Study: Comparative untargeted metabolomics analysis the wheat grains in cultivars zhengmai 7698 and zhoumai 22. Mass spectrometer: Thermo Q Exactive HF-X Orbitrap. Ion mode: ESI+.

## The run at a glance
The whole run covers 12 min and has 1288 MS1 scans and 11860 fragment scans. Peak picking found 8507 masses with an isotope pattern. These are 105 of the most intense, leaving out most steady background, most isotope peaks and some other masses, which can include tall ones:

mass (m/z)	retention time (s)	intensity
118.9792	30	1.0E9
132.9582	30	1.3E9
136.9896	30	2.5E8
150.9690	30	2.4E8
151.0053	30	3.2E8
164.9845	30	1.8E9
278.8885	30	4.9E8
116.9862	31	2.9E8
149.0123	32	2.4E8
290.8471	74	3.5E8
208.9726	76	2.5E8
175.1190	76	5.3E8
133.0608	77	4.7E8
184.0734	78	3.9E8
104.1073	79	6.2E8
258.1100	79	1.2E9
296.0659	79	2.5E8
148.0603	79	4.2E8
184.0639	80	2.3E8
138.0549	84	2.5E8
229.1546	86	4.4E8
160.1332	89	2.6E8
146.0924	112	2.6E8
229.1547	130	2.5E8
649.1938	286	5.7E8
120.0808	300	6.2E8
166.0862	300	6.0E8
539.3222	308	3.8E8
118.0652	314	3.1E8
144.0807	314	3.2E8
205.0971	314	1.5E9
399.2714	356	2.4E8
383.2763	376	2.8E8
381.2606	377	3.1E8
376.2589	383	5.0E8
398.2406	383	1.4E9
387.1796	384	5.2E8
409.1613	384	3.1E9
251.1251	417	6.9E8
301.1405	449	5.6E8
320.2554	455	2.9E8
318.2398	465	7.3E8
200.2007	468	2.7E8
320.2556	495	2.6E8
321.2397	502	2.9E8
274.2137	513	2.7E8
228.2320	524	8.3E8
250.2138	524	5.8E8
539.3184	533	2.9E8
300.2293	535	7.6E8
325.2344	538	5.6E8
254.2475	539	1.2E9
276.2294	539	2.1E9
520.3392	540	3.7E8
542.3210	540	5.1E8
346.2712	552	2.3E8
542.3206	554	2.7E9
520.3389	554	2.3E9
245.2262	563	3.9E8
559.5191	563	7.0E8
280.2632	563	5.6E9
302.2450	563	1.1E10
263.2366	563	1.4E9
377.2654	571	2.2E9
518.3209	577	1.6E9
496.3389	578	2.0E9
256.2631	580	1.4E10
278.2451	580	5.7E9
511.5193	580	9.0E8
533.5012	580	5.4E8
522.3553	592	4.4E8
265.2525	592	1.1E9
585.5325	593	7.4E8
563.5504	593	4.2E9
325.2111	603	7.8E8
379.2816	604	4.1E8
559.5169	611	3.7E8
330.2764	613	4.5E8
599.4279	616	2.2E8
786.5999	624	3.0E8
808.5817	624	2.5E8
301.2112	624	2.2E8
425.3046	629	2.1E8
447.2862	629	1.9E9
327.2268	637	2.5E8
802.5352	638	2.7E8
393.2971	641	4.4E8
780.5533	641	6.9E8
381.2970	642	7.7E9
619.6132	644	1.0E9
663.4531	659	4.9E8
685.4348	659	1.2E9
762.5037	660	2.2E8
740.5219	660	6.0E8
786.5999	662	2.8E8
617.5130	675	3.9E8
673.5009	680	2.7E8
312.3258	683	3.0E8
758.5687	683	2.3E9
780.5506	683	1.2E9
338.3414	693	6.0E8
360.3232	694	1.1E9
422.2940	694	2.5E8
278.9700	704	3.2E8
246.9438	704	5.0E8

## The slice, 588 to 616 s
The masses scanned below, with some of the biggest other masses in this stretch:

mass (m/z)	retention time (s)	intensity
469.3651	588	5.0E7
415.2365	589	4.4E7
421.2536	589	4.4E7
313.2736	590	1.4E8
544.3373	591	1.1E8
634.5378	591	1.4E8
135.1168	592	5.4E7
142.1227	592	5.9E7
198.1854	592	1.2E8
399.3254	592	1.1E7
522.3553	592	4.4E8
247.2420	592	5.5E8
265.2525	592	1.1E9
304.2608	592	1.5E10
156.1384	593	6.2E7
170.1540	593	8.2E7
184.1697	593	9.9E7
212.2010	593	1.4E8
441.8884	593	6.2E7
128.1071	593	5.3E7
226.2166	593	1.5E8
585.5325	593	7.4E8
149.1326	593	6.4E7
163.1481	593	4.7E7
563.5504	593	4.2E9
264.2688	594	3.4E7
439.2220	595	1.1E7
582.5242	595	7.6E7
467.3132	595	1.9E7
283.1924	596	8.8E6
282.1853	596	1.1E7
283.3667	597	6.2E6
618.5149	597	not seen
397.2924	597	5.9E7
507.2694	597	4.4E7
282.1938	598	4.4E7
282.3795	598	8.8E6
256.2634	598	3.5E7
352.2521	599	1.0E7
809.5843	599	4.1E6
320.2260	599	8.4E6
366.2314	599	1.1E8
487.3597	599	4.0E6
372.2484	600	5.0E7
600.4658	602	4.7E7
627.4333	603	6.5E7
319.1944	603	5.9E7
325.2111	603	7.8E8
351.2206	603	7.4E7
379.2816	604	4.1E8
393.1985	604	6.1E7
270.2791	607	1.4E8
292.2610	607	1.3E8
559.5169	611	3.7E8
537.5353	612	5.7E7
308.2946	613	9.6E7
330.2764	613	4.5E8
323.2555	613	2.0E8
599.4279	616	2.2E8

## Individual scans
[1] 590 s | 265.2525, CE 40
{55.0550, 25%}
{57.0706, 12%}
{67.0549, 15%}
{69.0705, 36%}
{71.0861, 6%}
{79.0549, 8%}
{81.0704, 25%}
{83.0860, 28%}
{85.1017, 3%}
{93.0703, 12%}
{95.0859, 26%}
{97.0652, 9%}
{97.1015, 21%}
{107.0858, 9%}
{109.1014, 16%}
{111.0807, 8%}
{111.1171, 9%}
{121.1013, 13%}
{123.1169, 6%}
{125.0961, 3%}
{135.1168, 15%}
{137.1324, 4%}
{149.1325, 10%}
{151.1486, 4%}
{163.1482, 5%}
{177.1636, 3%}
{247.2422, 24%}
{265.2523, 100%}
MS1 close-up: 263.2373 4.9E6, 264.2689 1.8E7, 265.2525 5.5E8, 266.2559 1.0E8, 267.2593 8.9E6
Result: Ion formula C18H33O+; adduct and structure open. Likely class: Fatty Acyls.
Annotated peaks: 55.0550 C4H7+; 57.0706 C4H9+; 67.0549 C5H7+; 69.0705 C5H9+; 71.0861 C5H11+; 79.0549 C6H7+; 81.0704 C6H9+; 83.0860 C6H11+; 85.1017 C6H13+; 93.0703 C7H9+; 95.0859 C7H11+; 97.0652 C6H9O+; 97.1015 C7H13+; 107.0858 C8H11+; 109.1014 C8H13+; 111.0807 C7H11O+; 111.1171 C8H15+; 121.1013 C9H13+; 123.1169 C9H15+; 125.0961 C8H13O+; 135.1168 C10H15+; 137.1324 C10H17+; 149.1325 C11H17+; 151.1486 C11H19+; 163.1482 C12H19+; 177.1636 C13H21+; 247.2422 C18H31+; 265.2523 C18H33O+ precursor

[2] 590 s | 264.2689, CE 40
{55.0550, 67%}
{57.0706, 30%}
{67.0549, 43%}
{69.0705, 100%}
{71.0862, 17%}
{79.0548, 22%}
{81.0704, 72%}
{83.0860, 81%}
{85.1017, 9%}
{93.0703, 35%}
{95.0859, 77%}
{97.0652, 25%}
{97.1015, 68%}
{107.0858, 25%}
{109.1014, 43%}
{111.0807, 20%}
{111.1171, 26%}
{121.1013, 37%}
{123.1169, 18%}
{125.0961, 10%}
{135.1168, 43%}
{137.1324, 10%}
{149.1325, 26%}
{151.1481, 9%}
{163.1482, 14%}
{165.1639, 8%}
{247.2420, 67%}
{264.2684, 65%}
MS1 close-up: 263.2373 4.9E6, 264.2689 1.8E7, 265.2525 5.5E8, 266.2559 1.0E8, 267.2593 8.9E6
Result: Ion formula C18H34N+; adduct and structure open.
Annotated peaks: 55.0550 C4H7+; 57.0706 C4H9+; 67.0549 C5H7+; 69.0705 C5H9+; 71.0862 C5H11+; 79.0548 C6H7+; 81.0704 C6H9+; 83.0860 C6H11+; 85.1017 C6H13+; 93.0703 C7H9+; 95.0859 C7H11+; 97.1015 C7H13+; 107.0858 C8H11+; 109.1014 C8H13+; 111.1171 C8H15+; 121.1013 C9H13+; 123.1169 C9H15+; 135.1168 C10H15+; 137.1324 C10H17+; 149.1325 C11H17+; 151.1481 C11H19+; 163.1482 C12H19+; 165.1639 C12H21+; 247.2420 C18H31+; 264.2684 C18H34N+ precursor

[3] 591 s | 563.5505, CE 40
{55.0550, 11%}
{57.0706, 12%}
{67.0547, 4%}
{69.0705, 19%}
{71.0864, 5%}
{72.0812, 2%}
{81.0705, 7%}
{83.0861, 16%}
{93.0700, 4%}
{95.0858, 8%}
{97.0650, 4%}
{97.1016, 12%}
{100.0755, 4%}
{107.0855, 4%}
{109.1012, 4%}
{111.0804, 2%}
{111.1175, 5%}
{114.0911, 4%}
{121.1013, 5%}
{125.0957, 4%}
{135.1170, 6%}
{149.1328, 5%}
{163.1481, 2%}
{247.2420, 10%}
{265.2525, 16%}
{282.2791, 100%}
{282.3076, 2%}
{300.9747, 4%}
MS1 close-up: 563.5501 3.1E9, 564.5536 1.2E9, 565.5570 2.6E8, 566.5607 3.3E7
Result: Ion formula C36H71N2O2+; adduct and structure open.
Annotated peaks: 55.0550 C4H7+; 57.0706 C4H9+; 69.0705 C5H9+; 71.0864 C5H11+; 81.0705 C6H9+; 83.0861 C6H11+; 93.0700 C7H9+; 95.0858 C7H11+; 97.0650 C6H9O+; 97.1016 C7H13+; 109.1012 C8H13+; 111.1175 C8H15+; 114.0911 C6H12NO+; 121.1013 C9H13+; 135.1170 C10H15+; 149.1328 C11H17+; 247.2420 C18H31+; 265.2525 C18H33O+; 282.2791 C18H36NO+

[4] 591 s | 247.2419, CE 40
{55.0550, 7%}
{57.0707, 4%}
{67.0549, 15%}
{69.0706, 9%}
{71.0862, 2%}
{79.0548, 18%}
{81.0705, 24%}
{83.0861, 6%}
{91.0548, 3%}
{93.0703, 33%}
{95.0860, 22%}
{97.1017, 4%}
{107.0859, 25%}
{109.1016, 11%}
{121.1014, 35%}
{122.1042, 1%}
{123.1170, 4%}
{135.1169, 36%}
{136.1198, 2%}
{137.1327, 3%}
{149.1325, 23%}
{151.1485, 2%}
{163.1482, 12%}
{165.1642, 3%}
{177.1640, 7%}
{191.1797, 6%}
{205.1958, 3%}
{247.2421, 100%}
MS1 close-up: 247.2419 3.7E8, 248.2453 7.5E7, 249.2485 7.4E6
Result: Comes out with scan 1, which has this ion among its fragments, so it may be a piece formed before the scan. Going by this scan only: Ion formula C18H31+; adduct and structure open.
Annotated peaks: 55.0550 C4H7+; 57.0707 C4H9+; 67.0549 C5H7+; 69.0706 C5H9+; 71.0862 C5H11+; 79.0548 C6H7+; 81.0705 C6H9+; 83.0861 C6H11+; 91.0548 C7H7+; 93.0703 C7H9+; 95.0860 C7H11+; 97.1017 C7H13+; 107.0859 C8H11+; 109.1016 C8H13+; 121.1014 C9H13+; 123.1170 C9H15+; 135.1169 C10H15+; 137.1327 C10H17+; 149.1325 C11H17+; 151.1485 C11H19+; 163.1482 C12H19+; 165.1642 C12H21+; 177.1640 C13H21+; 191.1797 C14H23+; 205.1958 C15H25+; 247.2421 C18H31+ precursor

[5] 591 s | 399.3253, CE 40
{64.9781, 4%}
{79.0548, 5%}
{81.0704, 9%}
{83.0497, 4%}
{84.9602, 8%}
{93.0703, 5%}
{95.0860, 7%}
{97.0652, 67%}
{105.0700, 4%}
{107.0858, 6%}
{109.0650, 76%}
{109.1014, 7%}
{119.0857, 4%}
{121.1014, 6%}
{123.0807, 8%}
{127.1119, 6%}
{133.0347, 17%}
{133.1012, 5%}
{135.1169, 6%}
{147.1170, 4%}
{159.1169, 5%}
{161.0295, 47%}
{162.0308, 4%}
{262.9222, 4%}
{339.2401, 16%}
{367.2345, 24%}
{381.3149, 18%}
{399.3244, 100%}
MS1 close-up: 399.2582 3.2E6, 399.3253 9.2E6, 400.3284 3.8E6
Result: C27H43O2+; most likely C27H42O2 as [M+H]+. No structure assigned. Likely class: Steroids and steroid derivatives.
Annotated peaks: 79.0548 C6H7+; 81.0704 C6H9+; 83.0497 C5H7O+; 93.0703 C7H9+; 95.0860 C7H11+; 97.0652 C6H9O+; 105.0700 C8H9+; 107.0858 C8H11+; 109.0650 C7H9O+; 109.1014 C8H13+; 119.0857 C9H11+; 121.1014 C9H13+; 123.0807 C8H11O+; 127.1119 C8H15O+; 133.1012 C10H13+; 135.1169 C10H15+; 147.1170 C11H15+; 159.1169 C12H15+; 381.3149 C27H41O+; 399.3244 C27H43O2+ precursor
Candidates for C27H42O2 [M+H]+, with the chance of each: Cholest-4-ene-3,24-dione, CC(C)C(=O)CCC(C)C1CCC2C3CCC4=CC(=O)CCC4(C)C3CCC12C (0.07); C=C1CCC(O)CC1=CC=C1CCCC2(C)C1CCC2C(C)CCC(=O)C(C)C (0.04); none of these (0.89)

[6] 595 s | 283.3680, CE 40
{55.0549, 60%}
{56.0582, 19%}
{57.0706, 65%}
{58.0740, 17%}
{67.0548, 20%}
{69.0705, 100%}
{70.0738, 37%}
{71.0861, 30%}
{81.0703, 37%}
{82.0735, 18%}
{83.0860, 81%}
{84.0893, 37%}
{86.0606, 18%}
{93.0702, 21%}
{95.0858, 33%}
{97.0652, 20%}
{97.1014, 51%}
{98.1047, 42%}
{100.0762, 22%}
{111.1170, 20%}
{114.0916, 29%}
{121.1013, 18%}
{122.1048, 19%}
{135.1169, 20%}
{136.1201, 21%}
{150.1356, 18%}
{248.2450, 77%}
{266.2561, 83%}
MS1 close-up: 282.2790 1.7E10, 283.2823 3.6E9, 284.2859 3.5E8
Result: By mass alone: 83.0860 C6H11+, 81.0703 C6H9+, 71.0861 C5H11+, 69.0705 C5H9+, 67.0548 C5H7+, 57.0706 C4H9+, 55.0549 C4H7+. The spectrum may be mixed.

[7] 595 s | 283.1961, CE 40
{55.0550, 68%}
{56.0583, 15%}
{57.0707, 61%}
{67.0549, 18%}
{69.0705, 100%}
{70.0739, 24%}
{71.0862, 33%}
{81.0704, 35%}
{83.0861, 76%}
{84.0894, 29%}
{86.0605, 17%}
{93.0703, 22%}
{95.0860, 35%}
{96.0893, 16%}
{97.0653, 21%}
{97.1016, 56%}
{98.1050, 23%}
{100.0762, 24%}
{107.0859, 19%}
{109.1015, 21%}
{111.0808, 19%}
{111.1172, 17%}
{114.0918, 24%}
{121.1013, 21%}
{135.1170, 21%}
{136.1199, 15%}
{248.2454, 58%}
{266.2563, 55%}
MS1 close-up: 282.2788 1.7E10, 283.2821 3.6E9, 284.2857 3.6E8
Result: By mass alone: 83.0861 C6H11+, 81.0704 C6H9+, 71.0862 C5H11+, 69.0705 C5H9+, 67.0549 C5H7+, 57.0707 C4H9+, 55.0550 C4H7+. The spectrum may be mixed.

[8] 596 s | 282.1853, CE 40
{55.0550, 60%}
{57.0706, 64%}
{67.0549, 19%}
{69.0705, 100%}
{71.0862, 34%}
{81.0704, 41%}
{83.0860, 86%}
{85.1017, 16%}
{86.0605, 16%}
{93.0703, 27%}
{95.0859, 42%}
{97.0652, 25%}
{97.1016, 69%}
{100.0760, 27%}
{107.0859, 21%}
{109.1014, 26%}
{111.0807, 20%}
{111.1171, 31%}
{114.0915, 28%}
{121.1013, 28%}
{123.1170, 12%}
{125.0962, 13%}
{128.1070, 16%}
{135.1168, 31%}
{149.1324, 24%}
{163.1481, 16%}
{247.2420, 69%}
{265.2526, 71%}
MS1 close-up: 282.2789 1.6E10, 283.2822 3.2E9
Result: Tentative composition C19H24NO+. The call may need more than this one scan. The spectrum may be mixed.
Annotated peaks: 55.0550 C4H7+; 57.0706 C4H9+; 67.0549 C5H7+; 69.0705 C5H9+; 71.0862 C5H11+; 81.0704 C6H9+; 83.0860 C6H11+; 85.1017 C6H13+; 86.0605 C4H8NO+; 93.0703 C7H9+; 95.0859 C7H11+; 97.0652 C6H9O+; 97.1016 C7H13+; 100.0760 C5H10NO+; 107.0859 C8H11+; 109.1014 C8H13+; 111.0807 C7H11O+; 111.1171 C8H15+; 114.0915 C6H12NO+; 121.1013 C9H13+; 123.1170 C9H15+; 125.0962 C8H13O+; 128.1070 C7H14NO+; 135.1168 C10H15+; 149.1324 C11H17+; 163.1481 C12H19+

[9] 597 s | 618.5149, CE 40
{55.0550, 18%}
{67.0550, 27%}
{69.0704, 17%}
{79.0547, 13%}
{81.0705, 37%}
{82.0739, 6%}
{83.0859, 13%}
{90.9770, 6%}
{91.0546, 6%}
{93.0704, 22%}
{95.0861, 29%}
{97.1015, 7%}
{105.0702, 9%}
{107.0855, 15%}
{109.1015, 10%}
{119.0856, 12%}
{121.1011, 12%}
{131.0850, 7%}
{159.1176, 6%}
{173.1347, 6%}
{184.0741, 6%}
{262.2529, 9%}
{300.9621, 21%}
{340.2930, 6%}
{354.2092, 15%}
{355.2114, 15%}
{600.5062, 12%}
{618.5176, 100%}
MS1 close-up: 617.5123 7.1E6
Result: Neutral losses: H2O to 600.5062. By mass alone: 159.1176 C12H15+, 121.1011 C9H13+, 119.0856 C9H11+, 109.1015 C8H13+, 107.0855 C8H11+, 105.0702 C8H9+, 97.1015 C7H13+, 95.0861 C7H11+, 93.0704 C7H9+, 91.0546 C7H7+, 83.0859 C6H11+, 81.0705 C6H9+, 79.0547 C6H7+, 69.0704 C5H9+, 67.0550 C5H7+, 55.0550 C4H7+. Commonly read as 91.0546 (benzyl or tropylium), though other structures fit.

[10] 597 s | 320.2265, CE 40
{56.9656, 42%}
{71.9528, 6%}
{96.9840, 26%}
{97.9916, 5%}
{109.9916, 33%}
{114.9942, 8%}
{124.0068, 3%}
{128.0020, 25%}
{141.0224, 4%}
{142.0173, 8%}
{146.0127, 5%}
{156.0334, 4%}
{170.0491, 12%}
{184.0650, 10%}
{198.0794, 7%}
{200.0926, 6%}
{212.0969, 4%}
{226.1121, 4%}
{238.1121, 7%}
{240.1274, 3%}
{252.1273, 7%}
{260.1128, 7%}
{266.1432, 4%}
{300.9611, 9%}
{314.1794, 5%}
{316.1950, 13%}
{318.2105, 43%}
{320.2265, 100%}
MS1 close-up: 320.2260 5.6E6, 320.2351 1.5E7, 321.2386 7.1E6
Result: Likely calcium adduct ion: CaC18H34NO+. The spectrum may be mixed.

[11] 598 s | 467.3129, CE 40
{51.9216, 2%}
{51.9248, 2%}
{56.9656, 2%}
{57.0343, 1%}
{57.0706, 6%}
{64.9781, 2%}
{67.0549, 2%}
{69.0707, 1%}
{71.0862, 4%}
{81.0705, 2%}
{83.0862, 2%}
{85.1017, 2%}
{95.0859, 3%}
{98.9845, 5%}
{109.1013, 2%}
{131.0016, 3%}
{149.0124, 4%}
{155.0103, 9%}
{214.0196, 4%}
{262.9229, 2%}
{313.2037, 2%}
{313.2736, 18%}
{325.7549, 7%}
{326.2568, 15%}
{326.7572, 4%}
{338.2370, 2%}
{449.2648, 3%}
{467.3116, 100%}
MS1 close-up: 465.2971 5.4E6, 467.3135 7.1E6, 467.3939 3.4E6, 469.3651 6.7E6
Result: By mass alone: 109.1013 C8H13+, 95.0859 C7H11+, 85.1017 C6H13+, 83.0862 C6H11+, 81.0705 C6H9+, 71.0862 C5H11+, 69.0707 C5H9+, 67.0549 C5H7+, 57.0706 C4H9+, 57.0343 C3H5O+.

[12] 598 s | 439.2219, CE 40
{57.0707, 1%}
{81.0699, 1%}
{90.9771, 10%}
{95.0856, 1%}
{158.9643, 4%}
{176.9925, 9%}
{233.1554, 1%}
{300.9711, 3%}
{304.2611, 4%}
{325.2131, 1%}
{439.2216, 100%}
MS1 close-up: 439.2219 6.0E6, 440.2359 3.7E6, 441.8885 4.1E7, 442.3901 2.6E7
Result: By mass alone: 95.0856 C7H11+, 81.0699 C6H9+, 57.0707 C4H9+.

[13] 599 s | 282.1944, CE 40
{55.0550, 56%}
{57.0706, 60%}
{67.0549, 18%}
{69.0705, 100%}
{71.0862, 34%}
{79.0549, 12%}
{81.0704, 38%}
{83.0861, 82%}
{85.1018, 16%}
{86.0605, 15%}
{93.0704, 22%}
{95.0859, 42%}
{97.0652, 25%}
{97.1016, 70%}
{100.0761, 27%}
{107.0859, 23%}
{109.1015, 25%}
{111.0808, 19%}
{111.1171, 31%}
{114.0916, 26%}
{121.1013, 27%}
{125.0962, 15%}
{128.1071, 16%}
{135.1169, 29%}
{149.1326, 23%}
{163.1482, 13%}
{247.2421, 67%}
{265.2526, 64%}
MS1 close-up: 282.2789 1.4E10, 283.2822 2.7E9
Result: By mass alone: 163.1482 C12H19+, 149.1326 C11H17+, 135.1169 C10H15+, 121.1013 C9H13+, 111.1171 C8H15+, 109.1015 C8H13+, 107.0859 C8H11+, 97.1016 C7H13+, 95.0859 C7H11+, 93.0704 C7H9+, 85.1018 C6H13+, 83.0861 C6H11+, 81.0704 C6H9+, 79.0549 C6H7+, 71.0862 C5H11+, 69.0705 C5H9+, 67.0549 C5H7+, 57.0706 C4H9+, 55.0550 C4H7+. The spectrum may be mixed.

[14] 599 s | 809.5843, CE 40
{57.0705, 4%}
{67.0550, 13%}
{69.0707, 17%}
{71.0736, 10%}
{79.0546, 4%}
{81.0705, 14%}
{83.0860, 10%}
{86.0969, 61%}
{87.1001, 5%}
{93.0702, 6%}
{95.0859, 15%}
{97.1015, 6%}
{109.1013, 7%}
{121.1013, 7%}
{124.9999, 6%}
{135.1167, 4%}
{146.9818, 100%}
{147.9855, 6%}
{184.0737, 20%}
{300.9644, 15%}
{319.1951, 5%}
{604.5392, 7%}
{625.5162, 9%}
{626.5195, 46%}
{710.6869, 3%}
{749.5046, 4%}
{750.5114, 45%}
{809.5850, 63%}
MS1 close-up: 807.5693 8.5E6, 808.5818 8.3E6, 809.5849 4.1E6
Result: A weak lead: PC 36:2, C44H84NO8P, [M+Na]+. What was isolated is the M+1 isotope of that ion.

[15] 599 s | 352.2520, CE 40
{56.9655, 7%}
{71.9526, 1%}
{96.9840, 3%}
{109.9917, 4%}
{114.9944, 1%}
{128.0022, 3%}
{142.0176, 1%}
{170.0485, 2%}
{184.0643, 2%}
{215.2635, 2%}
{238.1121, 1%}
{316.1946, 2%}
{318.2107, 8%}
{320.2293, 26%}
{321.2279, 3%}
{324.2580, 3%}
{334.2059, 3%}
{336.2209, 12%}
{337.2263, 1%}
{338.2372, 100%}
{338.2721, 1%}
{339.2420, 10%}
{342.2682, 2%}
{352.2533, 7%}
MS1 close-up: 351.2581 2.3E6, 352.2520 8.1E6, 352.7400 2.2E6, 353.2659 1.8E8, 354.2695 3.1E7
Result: Ranked ion formulas (unconfirmed): C17H38NO4S+ 0.44.

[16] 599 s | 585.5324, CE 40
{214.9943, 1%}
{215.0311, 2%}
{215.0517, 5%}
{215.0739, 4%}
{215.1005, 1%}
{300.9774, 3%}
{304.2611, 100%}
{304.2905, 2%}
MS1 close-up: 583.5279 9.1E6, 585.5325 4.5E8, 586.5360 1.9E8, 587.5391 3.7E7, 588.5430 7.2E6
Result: Ion formula C36H70N2NaO2+; adduct and structure open. This ion alone may not settle the call.
Annotated peaks: 304.2611 C18H35NNaO+

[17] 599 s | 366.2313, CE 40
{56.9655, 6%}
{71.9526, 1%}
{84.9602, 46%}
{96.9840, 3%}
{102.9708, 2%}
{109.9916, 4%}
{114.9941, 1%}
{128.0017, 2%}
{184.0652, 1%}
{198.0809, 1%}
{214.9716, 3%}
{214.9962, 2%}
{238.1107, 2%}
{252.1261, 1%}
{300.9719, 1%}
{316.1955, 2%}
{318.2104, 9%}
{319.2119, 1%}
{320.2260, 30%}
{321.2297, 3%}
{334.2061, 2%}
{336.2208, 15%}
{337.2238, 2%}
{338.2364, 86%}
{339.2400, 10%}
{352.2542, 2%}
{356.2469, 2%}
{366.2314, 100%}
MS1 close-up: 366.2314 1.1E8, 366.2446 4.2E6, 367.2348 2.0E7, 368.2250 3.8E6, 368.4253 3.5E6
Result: Neutral losses: CO to 338.2364, CH2O to 336.2208, CH2O2 to 320.2260.

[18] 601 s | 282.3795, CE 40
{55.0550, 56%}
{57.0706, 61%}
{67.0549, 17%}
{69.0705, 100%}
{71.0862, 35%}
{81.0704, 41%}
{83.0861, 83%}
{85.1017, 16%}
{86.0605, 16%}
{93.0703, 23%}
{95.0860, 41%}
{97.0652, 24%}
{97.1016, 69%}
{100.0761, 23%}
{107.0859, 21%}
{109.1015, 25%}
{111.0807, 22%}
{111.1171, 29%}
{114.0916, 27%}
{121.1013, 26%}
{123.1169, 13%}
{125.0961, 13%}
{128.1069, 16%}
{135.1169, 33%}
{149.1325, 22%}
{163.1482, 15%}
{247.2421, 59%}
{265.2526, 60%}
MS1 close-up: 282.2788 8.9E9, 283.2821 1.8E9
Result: By mass alone: 81.0704 C6H9+, 71.0862 C5H11+, 69.0705 C5H9+, 67.0549 C5H7+, 57.0706 C4H9+, 55.0550 C4H7+. The spectrum may be mixed.

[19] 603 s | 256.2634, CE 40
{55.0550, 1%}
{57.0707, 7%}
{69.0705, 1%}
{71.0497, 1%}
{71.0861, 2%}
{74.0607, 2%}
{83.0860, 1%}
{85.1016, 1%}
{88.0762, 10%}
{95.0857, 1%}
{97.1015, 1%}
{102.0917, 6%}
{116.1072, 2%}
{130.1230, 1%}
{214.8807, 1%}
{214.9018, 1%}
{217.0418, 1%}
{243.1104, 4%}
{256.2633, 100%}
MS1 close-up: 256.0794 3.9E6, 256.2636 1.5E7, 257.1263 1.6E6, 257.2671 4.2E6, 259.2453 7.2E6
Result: C16H33NO, seen as [M+H]+. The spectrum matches Palmitamide, CCCCCCCCCCCCCCCC(N)=O (MSI level 2). Chain, branch and double-bond positions are not determined.
Annotated peaks: 55.0550 C4H7+; 57.0707 C4H9+; 69.0705 C5H9+; 71.0497 C4H7O+; 71.0861 C5H11+; 74.0607 C3H8NO+; 83.0860 C6H11+; 85.1016 C6H13+; 88.0762 C4H10NO+; 95.0857 C7H11+; 97.1015 C7H13+; 102.0917 C5H12NO+; 116.1072 C6H14NO+; 130.1230 C7H16NO+; 256.2633 C16H34NO+ precursor

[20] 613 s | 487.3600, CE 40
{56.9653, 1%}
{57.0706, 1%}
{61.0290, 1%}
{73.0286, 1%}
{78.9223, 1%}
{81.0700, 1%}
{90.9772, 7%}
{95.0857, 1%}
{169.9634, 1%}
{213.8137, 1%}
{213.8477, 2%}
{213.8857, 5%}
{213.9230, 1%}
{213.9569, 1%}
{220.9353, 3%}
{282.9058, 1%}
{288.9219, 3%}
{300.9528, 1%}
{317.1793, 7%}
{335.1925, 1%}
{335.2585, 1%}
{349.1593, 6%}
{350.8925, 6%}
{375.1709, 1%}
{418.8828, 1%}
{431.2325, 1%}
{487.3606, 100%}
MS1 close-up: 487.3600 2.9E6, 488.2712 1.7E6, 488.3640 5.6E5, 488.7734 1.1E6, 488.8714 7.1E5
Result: By mass alone: 95.0857 C7H11+, 81.0700 C6H9+, 73.0286 C3H5O2+, 61.0290 C2H5O2+, 57.0706 C4H9+.

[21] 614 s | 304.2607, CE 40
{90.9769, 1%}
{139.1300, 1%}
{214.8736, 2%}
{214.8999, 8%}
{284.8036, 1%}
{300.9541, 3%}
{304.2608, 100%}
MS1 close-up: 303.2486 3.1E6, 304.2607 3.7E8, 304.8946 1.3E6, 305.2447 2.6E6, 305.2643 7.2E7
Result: Tentative composition C18H35NNaO+. Possibly formed in the source.

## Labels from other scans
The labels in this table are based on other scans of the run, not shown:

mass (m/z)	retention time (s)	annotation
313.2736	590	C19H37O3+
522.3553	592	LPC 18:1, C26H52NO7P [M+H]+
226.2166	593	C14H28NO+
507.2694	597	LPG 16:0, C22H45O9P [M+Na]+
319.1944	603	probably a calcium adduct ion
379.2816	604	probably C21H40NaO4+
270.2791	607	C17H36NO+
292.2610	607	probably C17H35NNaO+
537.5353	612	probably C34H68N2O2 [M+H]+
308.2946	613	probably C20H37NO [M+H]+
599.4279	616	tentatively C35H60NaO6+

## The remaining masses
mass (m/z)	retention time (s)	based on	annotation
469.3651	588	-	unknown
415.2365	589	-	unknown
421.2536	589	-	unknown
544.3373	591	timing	probably [M+Na]+ of the molecule that gives 522.3553 (LPC 18:1)
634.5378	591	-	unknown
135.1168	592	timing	probably an in-source fragment of the molecule that gives 265.2525 (C18H33O+)
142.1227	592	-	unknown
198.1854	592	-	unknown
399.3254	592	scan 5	probably C27H42O2 [M+H]+
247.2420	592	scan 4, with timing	C18H31+, probably an in-source fragment of the molecule that gives 265.2525 (C18H33O+)
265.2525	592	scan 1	C18H33O+
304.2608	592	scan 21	tentatively C18H35NNaO+, which with 563.5504 and 585.5325 fits [M+Na]+ of C18H35NO
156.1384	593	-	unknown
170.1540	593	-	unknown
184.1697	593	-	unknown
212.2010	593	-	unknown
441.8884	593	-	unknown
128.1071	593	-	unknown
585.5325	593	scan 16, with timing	probably [2M+Na]+ of the molecule that gives 304.2608 (tentatively C18H35NO)
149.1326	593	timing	probably an in-source fragment of the molecule that gives 265.2525 (C18H33O+)
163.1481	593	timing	probably an in-source fragment of the molecule that gives 265.2525 (C18H33O+)
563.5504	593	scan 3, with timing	probably [2M+H]+ of the molecule that gives 304.2608 (tentatively C18H35NO)
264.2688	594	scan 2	C18H34N+
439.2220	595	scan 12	unknown
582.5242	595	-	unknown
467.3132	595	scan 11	unknown
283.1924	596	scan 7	unknown
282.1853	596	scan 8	tentatively C19H24NO+ (the spectrum may be mixed)
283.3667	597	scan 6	unknown
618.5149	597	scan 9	unknown
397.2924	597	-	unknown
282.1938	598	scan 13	unknown
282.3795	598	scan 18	unknown
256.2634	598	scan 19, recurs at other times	putatively Palmitamide or an isomer, C16H33NO [M+H]+, usually a lab contaminant (perhaps background, or a peak's tail)
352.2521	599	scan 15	unknown
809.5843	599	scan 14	perhaps an isotope peak of C44H84NNaO8P+
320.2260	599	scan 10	probably a calcium adduct ion
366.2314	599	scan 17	unknown
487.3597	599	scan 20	unknown
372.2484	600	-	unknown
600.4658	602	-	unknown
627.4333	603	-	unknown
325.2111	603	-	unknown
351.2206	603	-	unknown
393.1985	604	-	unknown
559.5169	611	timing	probably [M+Na]+ of the molecule that gives 537.5353 (C34H68N2O2)
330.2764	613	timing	probably [M+Na]+ of the molecule that gives 308.2946 (C20H37NO)
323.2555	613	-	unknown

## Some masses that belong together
- At 592 s, 2 masses probably come from one molecule, LPC 18:1 (C26H52NO7P): 522.3553 [M+H]+ and 544.3373 [M+Na]+.
- At 592 s, 3 masses probably come from one molecule, C18H35NO: 304.2608 [M+Na]+, 563.5504 [2M+H]+ and 585.5325 [2M+Na]+.
- At 612 s, 2 masses probably come from one molecule, C34H68N2O2: 537.5353 [M+H]+ and 559.5169 [M+Na]+.
- At 613 s, 2 masses probably come from one molecule, C20H37NO: 308.2946 [M+H]+ and 330.2764 [M+Na]+.